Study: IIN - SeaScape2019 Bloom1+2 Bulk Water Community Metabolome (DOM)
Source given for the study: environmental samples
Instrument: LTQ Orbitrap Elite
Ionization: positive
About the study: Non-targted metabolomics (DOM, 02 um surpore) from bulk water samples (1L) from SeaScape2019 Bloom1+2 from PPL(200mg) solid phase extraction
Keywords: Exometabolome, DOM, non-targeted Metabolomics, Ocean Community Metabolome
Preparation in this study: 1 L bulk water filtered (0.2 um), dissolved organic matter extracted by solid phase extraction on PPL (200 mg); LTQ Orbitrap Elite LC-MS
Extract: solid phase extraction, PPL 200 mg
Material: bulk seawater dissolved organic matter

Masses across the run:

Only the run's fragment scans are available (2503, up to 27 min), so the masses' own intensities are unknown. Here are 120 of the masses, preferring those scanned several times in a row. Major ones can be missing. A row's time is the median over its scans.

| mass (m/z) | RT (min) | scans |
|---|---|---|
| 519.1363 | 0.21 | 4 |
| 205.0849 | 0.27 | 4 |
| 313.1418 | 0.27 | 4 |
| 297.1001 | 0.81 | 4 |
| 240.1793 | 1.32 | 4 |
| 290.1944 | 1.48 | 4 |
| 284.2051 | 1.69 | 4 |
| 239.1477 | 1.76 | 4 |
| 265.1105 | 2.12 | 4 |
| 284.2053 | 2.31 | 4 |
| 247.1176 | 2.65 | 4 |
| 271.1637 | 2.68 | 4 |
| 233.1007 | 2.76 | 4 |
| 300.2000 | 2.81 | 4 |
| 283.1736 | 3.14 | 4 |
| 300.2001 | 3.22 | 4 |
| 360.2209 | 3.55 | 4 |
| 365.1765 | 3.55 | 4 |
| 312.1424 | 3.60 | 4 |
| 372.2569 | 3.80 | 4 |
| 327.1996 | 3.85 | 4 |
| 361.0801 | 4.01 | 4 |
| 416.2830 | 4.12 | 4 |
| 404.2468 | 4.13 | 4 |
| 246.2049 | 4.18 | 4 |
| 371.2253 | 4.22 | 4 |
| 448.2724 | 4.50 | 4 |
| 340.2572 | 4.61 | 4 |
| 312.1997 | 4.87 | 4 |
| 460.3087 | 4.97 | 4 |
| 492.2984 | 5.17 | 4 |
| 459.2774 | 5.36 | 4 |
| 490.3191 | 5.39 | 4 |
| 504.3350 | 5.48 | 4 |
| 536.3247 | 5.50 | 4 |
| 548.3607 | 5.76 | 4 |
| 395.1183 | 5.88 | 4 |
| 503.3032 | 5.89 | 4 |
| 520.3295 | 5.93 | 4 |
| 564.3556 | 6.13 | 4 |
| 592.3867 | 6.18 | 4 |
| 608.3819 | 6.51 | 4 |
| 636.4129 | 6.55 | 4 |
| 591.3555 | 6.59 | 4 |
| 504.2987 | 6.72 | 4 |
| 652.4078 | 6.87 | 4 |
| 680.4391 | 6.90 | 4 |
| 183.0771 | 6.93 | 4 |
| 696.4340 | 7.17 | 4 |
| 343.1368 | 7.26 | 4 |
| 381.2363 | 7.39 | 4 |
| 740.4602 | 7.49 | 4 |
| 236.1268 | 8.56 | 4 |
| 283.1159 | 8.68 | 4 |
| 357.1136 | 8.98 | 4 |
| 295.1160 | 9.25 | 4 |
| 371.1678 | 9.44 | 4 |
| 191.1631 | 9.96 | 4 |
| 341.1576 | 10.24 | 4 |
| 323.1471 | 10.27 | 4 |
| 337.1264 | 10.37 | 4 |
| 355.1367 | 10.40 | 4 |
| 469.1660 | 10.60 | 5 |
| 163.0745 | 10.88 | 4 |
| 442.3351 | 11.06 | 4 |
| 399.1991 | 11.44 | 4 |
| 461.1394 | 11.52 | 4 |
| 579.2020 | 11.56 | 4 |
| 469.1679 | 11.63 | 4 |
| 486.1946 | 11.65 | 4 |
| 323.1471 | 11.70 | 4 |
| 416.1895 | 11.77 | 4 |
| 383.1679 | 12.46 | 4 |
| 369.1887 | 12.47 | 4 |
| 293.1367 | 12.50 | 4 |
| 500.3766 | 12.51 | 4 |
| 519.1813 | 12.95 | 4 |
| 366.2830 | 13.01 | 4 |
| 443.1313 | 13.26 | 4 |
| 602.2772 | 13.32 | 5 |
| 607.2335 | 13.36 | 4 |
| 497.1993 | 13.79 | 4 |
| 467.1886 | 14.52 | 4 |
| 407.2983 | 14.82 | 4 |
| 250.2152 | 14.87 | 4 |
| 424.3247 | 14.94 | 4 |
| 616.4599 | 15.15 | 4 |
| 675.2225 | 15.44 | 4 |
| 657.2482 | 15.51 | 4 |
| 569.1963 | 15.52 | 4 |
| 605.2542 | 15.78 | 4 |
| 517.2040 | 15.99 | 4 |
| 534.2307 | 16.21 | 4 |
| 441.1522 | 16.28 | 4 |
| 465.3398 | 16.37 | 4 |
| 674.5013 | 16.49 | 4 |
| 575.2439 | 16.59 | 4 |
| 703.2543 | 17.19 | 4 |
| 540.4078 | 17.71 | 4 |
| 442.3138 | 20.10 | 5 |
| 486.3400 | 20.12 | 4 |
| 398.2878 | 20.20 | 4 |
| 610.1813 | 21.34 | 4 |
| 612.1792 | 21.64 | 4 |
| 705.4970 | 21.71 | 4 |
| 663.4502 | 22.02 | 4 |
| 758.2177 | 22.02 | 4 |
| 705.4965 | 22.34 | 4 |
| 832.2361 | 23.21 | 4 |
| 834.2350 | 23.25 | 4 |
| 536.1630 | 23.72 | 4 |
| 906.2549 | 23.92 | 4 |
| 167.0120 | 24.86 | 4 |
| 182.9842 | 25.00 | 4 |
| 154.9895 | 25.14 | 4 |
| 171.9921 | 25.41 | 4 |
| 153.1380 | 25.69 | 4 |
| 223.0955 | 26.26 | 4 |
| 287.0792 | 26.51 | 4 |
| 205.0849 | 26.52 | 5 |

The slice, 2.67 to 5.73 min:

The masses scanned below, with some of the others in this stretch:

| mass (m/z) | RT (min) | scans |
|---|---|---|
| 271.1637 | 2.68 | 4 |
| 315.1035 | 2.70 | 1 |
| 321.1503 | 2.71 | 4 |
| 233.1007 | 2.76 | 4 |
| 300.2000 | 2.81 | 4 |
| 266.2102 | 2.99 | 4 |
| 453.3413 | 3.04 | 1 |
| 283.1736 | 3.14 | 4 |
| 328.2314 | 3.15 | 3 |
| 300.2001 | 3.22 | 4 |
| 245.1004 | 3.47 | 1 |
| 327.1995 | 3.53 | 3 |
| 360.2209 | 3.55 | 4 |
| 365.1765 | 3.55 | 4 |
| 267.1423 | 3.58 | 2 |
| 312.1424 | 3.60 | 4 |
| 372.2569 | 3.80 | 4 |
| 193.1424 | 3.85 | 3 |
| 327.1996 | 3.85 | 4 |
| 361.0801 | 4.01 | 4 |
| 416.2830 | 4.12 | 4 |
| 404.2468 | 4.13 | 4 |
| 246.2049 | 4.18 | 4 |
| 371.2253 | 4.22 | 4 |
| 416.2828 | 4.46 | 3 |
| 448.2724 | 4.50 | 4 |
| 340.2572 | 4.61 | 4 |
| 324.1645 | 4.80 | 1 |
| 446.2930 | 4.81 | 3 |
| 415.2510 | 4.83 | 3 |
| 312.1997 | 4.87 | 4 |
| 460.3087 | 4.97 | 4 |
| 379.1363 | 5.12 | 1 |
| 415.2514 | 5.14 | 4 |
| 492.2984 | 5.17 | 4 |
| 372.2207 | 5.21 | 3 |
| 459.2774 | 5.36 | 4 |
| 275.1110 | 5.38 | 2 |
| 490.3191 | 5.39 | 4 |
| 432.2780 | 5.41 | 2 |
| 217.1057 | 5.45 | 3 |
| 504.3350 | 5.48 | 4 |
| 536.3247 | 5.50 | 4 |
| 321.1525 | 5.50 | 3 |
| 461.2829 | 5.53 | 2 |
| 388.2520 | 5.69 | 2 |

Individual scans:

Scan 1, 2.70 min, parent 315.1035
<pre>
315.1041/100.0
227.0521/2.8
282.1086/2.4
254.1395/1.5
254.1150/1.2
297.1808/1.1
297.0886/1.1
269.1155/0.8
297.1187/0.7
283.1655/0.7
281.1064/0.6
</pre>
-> Ion formula probably C12H20NaO8+.

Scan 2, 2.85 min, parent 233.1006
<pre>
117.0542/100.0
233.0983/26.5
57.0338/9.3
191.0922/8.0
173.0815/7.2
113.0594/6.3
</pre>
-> Ion formula probably C10H17O6+. The call may need more than this one scan.
Peak formulas, by exact mass:
- 117.0542: C5H9O3+
- 113.0594: C6H9O2+
- 57.0338: C3H5O+

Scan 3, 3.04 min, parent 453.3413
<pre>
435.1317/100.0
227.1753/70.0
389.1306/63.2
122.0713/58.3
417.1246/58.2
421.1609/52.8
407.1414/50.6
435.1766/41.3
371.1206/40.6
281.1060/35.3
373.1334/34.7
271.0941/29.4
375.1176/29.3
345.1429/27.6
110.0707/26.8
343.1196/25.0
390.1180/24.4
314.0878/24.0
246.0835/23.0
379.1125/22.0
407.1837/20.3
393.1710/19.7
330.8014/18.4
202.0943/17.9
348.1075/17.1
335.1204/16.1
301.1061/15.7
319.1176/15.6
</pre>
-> Ion formula probably C24H45N4O4+. A better scan would help confirm this.

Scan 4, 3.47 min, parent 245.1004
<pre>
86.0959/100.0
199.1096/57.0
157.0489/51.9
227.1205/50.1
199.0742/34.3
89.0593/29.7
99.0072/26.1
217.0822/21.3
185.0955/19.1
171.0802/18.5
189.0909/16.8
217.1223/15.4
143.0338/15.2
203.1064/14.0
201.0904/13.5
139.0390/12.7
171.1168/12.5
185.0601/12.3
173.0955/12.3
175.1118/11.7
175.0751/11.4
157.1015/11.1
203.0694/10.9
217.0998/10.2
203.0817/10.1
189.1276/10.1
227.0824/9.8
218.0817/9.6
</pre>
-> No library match. No formula scored well. Small ions: 171.1168 C13H15+, 157.0489 C7H9O4+, 139.0390 C7H7O3+, 99.0072 C4H3O3+, 89.0593 C4H9O2+, 86.0959 C5H12N+. Often a marker: 89.0593 (polyethylene glycol unit), 86.0959 (leucine or isoleucine immonium); isomers are possible.

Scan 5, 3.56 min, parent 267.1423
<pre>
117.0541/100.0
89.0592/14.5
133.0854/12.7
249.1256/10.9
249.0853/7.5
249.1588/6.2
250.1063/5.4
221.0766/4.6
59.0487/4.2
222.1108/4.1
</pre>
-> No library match. Candidate ion formulas, none certain: C11H23O7+ 0.54. The first would be C11H22O7 as [M+H]+. Assuming C11H23O7+: assigned product ions: 133.0854 C6H13O3+, 117.0541 C5H9O3+, 89.0592 C4H9O2+, 59.0487 C3H7O+.

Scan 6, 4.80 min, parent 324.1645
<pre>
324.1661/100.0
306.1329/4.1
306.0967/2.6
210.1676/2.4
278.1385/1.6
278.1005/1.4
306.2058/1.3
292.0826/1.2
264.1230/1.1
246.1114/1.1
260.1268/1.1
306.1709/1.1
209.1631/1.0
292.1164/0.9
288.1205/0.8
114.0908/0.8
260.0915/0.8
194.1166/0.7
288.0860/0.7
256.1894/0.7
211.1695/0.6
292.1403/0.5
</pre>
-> Likely metal adduct ion.

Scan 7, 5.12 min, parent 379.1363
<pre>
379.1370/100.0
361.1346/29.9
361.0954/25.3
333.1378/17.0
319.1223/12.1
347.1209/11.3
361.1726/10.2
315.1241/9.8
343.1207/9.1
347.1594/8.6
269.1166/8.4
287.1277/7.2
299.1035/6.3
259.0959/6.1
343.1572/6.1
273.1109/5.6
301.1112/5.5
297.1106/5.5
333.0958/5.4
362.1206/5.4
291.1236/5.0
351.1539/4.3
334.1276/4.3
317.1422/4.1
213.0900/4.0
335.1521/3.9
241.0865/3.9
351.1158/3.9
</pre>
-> Ion formula probably C19H23O8+. The call may need more than this one scan.

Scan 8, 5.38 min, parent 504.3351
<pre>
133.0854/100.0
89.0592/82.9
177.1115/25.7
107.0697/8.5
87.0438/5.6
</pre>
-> Tentatively CCOCCOCCOCCOCCOCCOCCOCCOCCOCCOCCO (C22H46O11, [M+NH4]+). Class: Organooxygen compounds.
Chance of each structure for C22H46O11 [M+NH4]+:
- CCOCCOCCOCCOCCOCCOCCOCCOCCOCCOCCO (64%)
- OCCOCCOCCOCCOCCCCOCCOCCOCCOCCOCCO (3%)
- not listed (33%)
Peak formulas, by exact mass:
- 177.1115: C8H17O4+
- 133.0854: C6H13O3+
- 107.0697: C4H11O3+
- 89.0592: C4H9O2+
- 87.0438: C4H7O2+

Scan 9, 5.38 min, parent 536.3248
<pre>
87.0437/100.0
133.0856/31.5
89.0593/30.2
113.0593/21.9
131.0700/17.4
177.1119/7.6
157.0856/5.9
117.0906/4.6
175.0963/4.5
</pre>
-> Ion C22H50NO13+, likely [M+NH4]+ of C22H46O13; structure open. Class: Organooxygen compounds.
Peak formulas, by exact mass:
- 177.1119: C8H17O4+
- 175.0963: C8H15O4+
- 157.0856: C8H13O3+
- 133.0856: C6H13O3+
- 131.0700: C6H11O3+
- 117.0906: C6H13O2+
- 113.0593: C6H9O2+
- 89.0593: C4H9O2+
- 87.0437: C4H7O2+

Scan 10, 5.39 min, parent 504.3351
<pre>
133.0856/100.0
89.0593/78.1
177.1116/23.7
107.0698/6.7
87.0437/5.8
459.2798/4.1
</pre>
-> Tentatively CCOCCOCCOCCOCCOCCOCCOCCOCCOCCOCCO (C22H46O11, [M+NH4]+). Class: Organooxygen compounds.
Chance of each structure for C22H46O11 [M+NH4]+:
- CCOCCOCCOCCOCCOCCOCCOCCOCCOCCOCCO (64%)
- OCCOCCOCCOCCOCCCCOCCOCCOCCOCCOCCO (3%)
- not listed (33%)
Peak formulas, by exact mass:
- 459.2798: C20H43O11+ (loss of C2H7N)
- 177.1116: C8H17O4+
- 133.0856: C6H13O3+
- 107.0698: C4H11O3+
- 89.0593: C4H9O2+
- 87.0437: C4H7O2+

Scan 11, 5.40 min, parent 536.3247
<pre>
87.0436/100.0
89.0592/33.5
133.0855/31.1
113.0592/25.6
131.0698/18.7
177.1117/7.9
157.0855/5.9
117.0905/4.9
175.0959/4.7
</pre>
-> Ion C22H50NO13+, likely [M+NH4]+ of C22H46O13; structure open. Class: Organooxygen compounds.
Peak formulas, by exact mass:
- 177.1117: C8H17O4+
- 175.0959: C8H15O4+
- 157.0855: C8H13O3+
- 133.0855: C6H13O3+
- 131.0698: C6H11O3+
- 117.0905: C6H13O2+
- 113.0592: C6H9O2+
- 89.0592: C4H9O2+
- 87.0436: C4H7O2+

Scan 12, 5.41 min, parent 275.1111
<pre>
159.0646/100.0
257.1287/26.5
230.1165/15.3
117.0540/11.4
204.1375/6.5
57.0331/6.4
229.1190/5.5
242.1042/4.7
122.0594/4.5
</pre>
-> Ion formula probably C12H19O7+.
Chance of each structure for C12H18O7 [M+H]+:
- 2,3-diacetyloxypropyl 4-oxopentanoate, CC(=O)CCC(=O)OCC(COC(C)=O)OC(C)=O (20%)
- CC(=O)CCC(=O)OC(COC(C)=O)COC(C)=O (in silico) (9%)
- not listed (71%)
Peak formulas, by exact mass:
- 159.0646: C7H11O4+
- 117.0540: C5H9O3+
- 57.0331: C3H5O+

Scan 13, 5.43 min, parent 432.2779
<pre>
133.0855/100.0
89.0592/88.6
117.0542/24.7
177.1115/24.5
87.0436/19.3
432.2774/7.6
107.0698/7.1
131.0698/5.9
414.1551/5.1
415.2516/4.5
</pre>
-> [M+NH4]+ of C18H38O10, probably Nonaethylene glycol, OCCOCCOCCOCCOCCOCCOCCOCCOCCO. Class: Organooxygen compounds.
Chance of each structure for C18H38O10 [M+NH4]+:
- Nonaethylene glycol, OCCOCCOCCOCCOCCOCCOCCOCCOCCO (85%)
- not listed (15%)
Peak formulas, by exact mass:
- 432.2774: precursor
- 415.2516: C18H39O10+ (loss of NH3)
- 177.1115: C8H17O4+
- 133.0855: C6H13O3+
- 131.0698: C6H11O3+
- 117.0542: C5H9O3+
- 107.0698: C4H11O3+
- 89.0592: C4H9O2+
- 87.0436: C4H7O2+

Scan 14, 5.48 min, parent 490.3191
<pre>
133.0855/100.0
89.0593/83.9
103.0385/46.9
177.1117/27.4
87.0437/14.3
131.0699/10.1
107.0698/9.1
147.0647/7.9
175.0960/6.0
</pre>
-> Tentatively COCCOCCOCCOCCOCCOCCOCCOCCOCCOCCO (C21H44O11, [M+NH4]+).
Chance of each structure for C21H44O11 [M+NH4]+:
- COCCOCCOCCOCCOCCOCCOCCOCCOCCOCCO (53%)
- not listed (47%)
Peak formulas, by exact mass:
- 177.1117: C8H17O4+
- 175.0960: C8H15O4+
- 147.0647: C6H11O4+
- 133.0855: C6H13O3+
- 131.0699: C6H11O3+
- 107.0698: C4H11O3+
- 103.0385: C4H7O3+
- 89.0593: C4H9O2+
- 87.0437: C4H7O2+

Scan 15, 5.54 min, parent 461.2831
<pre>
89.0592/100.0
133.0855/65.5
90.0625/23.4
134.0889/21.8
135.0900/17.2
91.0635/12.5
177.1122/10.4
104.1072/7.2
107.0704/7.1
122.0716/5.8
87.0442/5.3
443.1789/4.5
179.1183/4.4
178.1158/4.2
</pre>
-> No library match. Candidate ion formulas, none certain: C22H41N2O8+ 0.31. Small ions: 133.0855 C6H13O3+, 107.0704 C4H11O3+, 104.1072 C5H14NO+, 89.0592 C4H9O2+, 87.0442 C4H7O2+. Often a marker: 133.0855 (polyethylene glycol unit), 89.0592 (polyethylene glycol unit); isomers are possible.

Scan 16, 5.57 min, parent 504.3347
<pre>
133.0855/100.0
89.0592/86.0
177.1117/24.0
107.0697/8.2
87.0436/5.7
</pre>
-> Tentatively CCOCCOCCOCCOCCOCCOCCOCCOCCOCCOCCO (C22H46O11, [M+NH4]+). Class: Organooxygen compounds.
Chance of each structure for C22H46O11 [M+NH4]+:
- CCOCCOCCOCCOCCOCCOCCOCCOCCOCCOCCO (64%)
- OCCOCCOCCOCCOCCCCOCCOCCOCCOCCOCCO (3%)
- not listed (33%)
Peak formulas, by exact mass:
- 177.1117: C8H17O4+
- 133.0855: C6H13O3+
- 107.0697: C4H11O3+
- 89.0592: C4H9O2+
- 87.0436: C4H7O2+

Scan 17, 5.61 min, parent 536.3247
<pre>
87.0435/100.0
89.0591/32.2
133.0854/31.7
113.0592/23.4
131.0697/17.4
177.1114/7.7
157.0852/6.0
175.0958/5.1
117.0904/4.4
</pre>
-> Ion C22H50NO13+, likely [M+NH4]+ of C22H46O13; structure open. Class: Organooxygen compounds.
Peak formulas, by exact mass:
- 177.1114: C8H17O4+
- 175.0958: C8H15O4+
- 157.0852: C8H13O3+
- 133.0854: C6H13O3+
- 131.0697: C6H11O3+
- 117.0904: C6H13O2+
- 113.0592: C6H9O2+
- 89.0591: C4H9O2+
- 87.0435: C4H7O2+

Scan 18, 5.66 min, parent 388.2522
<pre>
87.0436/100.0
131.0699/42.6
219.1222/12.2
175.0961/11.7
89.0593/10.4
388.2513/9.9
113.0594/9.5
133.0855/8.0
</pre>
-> Tentatively Octaethylene glycol, OCCOCCOCCOCCOCCOCCOCCOCCO (C16H34O9, [M+NH4]+).
Chance of each structure for C16H34O9 [M+NH4]+:
- Octaethylene glycol, OCCOCCOCCOCCOCCOCCOCCOCCO (66%)
- not listed (34%)
Peak formulas, by exact mass:
- 388.2513: precursor
- 175.0961: C8H15O4+
- 133.0855: C6H13O3+
- 131.0699: C6H11O3+
- 113.0594: C6H9O2+
- 89.0593: C4H9O2+
- 87.0436: C4H7O2+

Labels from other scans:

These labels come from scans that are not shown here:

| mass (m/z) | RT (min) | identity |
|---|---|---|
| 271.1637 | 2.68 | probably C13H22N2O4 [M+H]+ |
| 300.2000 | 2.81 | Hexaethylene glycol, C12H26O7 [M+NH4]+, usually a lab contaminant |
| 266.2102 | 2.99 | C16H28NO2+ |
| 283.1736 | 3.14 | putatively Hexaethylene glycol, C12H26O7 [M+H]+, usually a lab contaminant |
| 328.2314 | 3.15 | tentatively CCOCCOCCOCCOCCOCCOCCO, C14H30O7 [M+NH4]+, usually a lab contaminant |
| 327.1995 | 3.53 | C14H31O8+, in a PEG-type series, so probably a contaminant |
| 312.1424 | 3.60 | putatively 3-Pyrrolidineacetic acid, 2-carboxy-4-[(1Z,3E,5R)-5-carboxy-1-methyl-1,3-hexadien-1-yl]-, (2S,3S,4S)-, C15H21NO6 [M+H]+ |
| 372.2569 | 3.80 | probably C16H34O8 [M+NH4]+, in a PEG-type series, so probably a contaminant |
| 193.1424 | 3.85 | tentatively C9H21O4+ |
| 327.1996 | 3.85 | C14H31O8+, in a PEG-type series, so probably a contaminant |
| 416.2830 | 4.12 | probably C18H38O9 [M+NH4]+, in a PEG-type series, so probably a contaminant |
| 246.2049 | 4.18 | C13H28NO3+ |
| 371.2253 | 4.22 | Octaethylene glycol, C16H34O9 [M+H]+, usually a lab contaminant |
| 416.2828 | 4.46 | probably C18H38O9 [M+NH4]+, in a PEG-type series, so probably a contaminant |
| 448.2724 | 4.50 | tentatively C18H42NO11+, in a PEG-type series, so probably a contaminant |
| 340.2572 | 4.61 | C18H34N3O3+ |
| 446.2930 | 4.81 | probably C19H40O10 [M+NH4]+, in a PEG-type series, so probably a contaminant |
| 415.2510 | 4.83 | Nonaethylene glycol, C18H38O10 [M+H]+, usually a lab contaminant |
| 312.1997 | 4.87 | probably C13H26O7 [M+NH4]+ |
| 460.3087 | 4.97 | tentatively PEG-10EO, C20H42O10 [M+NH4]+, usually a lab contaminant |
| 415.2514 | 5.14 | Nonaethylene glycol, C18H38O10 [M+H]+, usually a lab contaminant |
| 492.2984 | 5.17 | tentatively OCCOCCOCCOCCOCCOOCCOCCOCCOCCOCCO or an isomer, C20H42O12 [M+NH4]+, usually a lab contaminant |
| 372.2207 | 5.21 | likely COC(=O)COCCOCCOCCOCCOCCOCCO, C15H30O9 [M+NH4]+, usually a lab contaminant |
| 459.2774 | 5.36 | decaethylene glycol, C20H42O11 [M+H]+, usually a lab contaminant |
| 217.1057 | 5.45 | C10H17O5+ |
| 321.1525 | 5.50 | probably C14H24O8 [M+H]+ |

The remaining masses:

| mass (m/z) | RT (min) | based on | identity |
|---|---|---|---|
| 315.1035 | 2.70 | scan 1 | tentatively C12H20NaO8+ |
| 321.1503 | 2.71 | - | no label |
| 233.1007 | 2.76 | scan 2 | tentatively C10H17O6+ |
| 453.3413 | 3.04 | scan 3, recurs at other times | tentatively C24H45N4O4+ (perhaps background, or a peak's tail) |
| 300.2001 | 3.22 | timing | probably [M+NH4]+ of the molecule that gives 283.1736 (putatively Hexaethylene glycol), usually a lab contaminant |
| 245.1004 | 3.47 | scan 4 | no label |
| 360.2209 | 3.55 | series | probably a PEG-type polymer or detergent, one of a series 44.026 Da apart in neutral mass |
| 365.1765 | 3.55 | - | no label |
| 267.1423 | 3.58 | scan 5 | no label |
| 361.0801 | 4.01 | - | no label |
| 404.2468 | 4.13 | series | probably a PEG-type polymer or detergent, one of a series 44.026 Da apart in neutral mass |
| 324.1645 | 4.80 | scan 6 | probably a metal adduct ion |
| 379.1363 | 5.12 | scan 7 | tentatively C19H23O8+ |
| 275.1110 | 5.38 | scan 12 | tentatively C12H19O7+ |
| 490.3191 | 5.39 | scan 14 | tentatively COCCOCCOCCOCCOCCOCCOCCOCCOCCOCCO, C21H44O11 [M+NH4]+, usually a lab contaminant |
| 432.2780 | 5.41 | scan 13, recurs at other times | likely Nonaethylene glycol, C18H38O10 [M+NH4]+, usually a lab contaminant (perhaps background, or a peak's tail) |
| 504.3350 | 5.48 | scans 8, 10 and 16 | tentatively CCOCCOCCOCCOCCOCCOCCOCCOCCOCCOCCO, C22H46O11 [M+NH4]+, usually a lab contaminant |
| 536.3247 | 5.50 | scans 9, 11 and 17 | probably C22H46O13 [M+NH4]+, in a PEG-type series, so probably a contaminant |
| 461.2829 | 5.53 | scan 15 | no label |
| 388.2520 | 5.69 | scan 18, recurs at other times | tentatively Octaethylene glycol, C16H34O9 [M+NH4]+, usually a lab contaminant (perhaps background, or a peak's tail) |

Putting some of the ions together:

- At 3.14 min, 2 masses probably come from one molecule, putatively Hexaethylene glycol (C12H26O7), usually a lab contaminant: 283.1736 [M+H]+ and 300.2001 [M+NH4]+.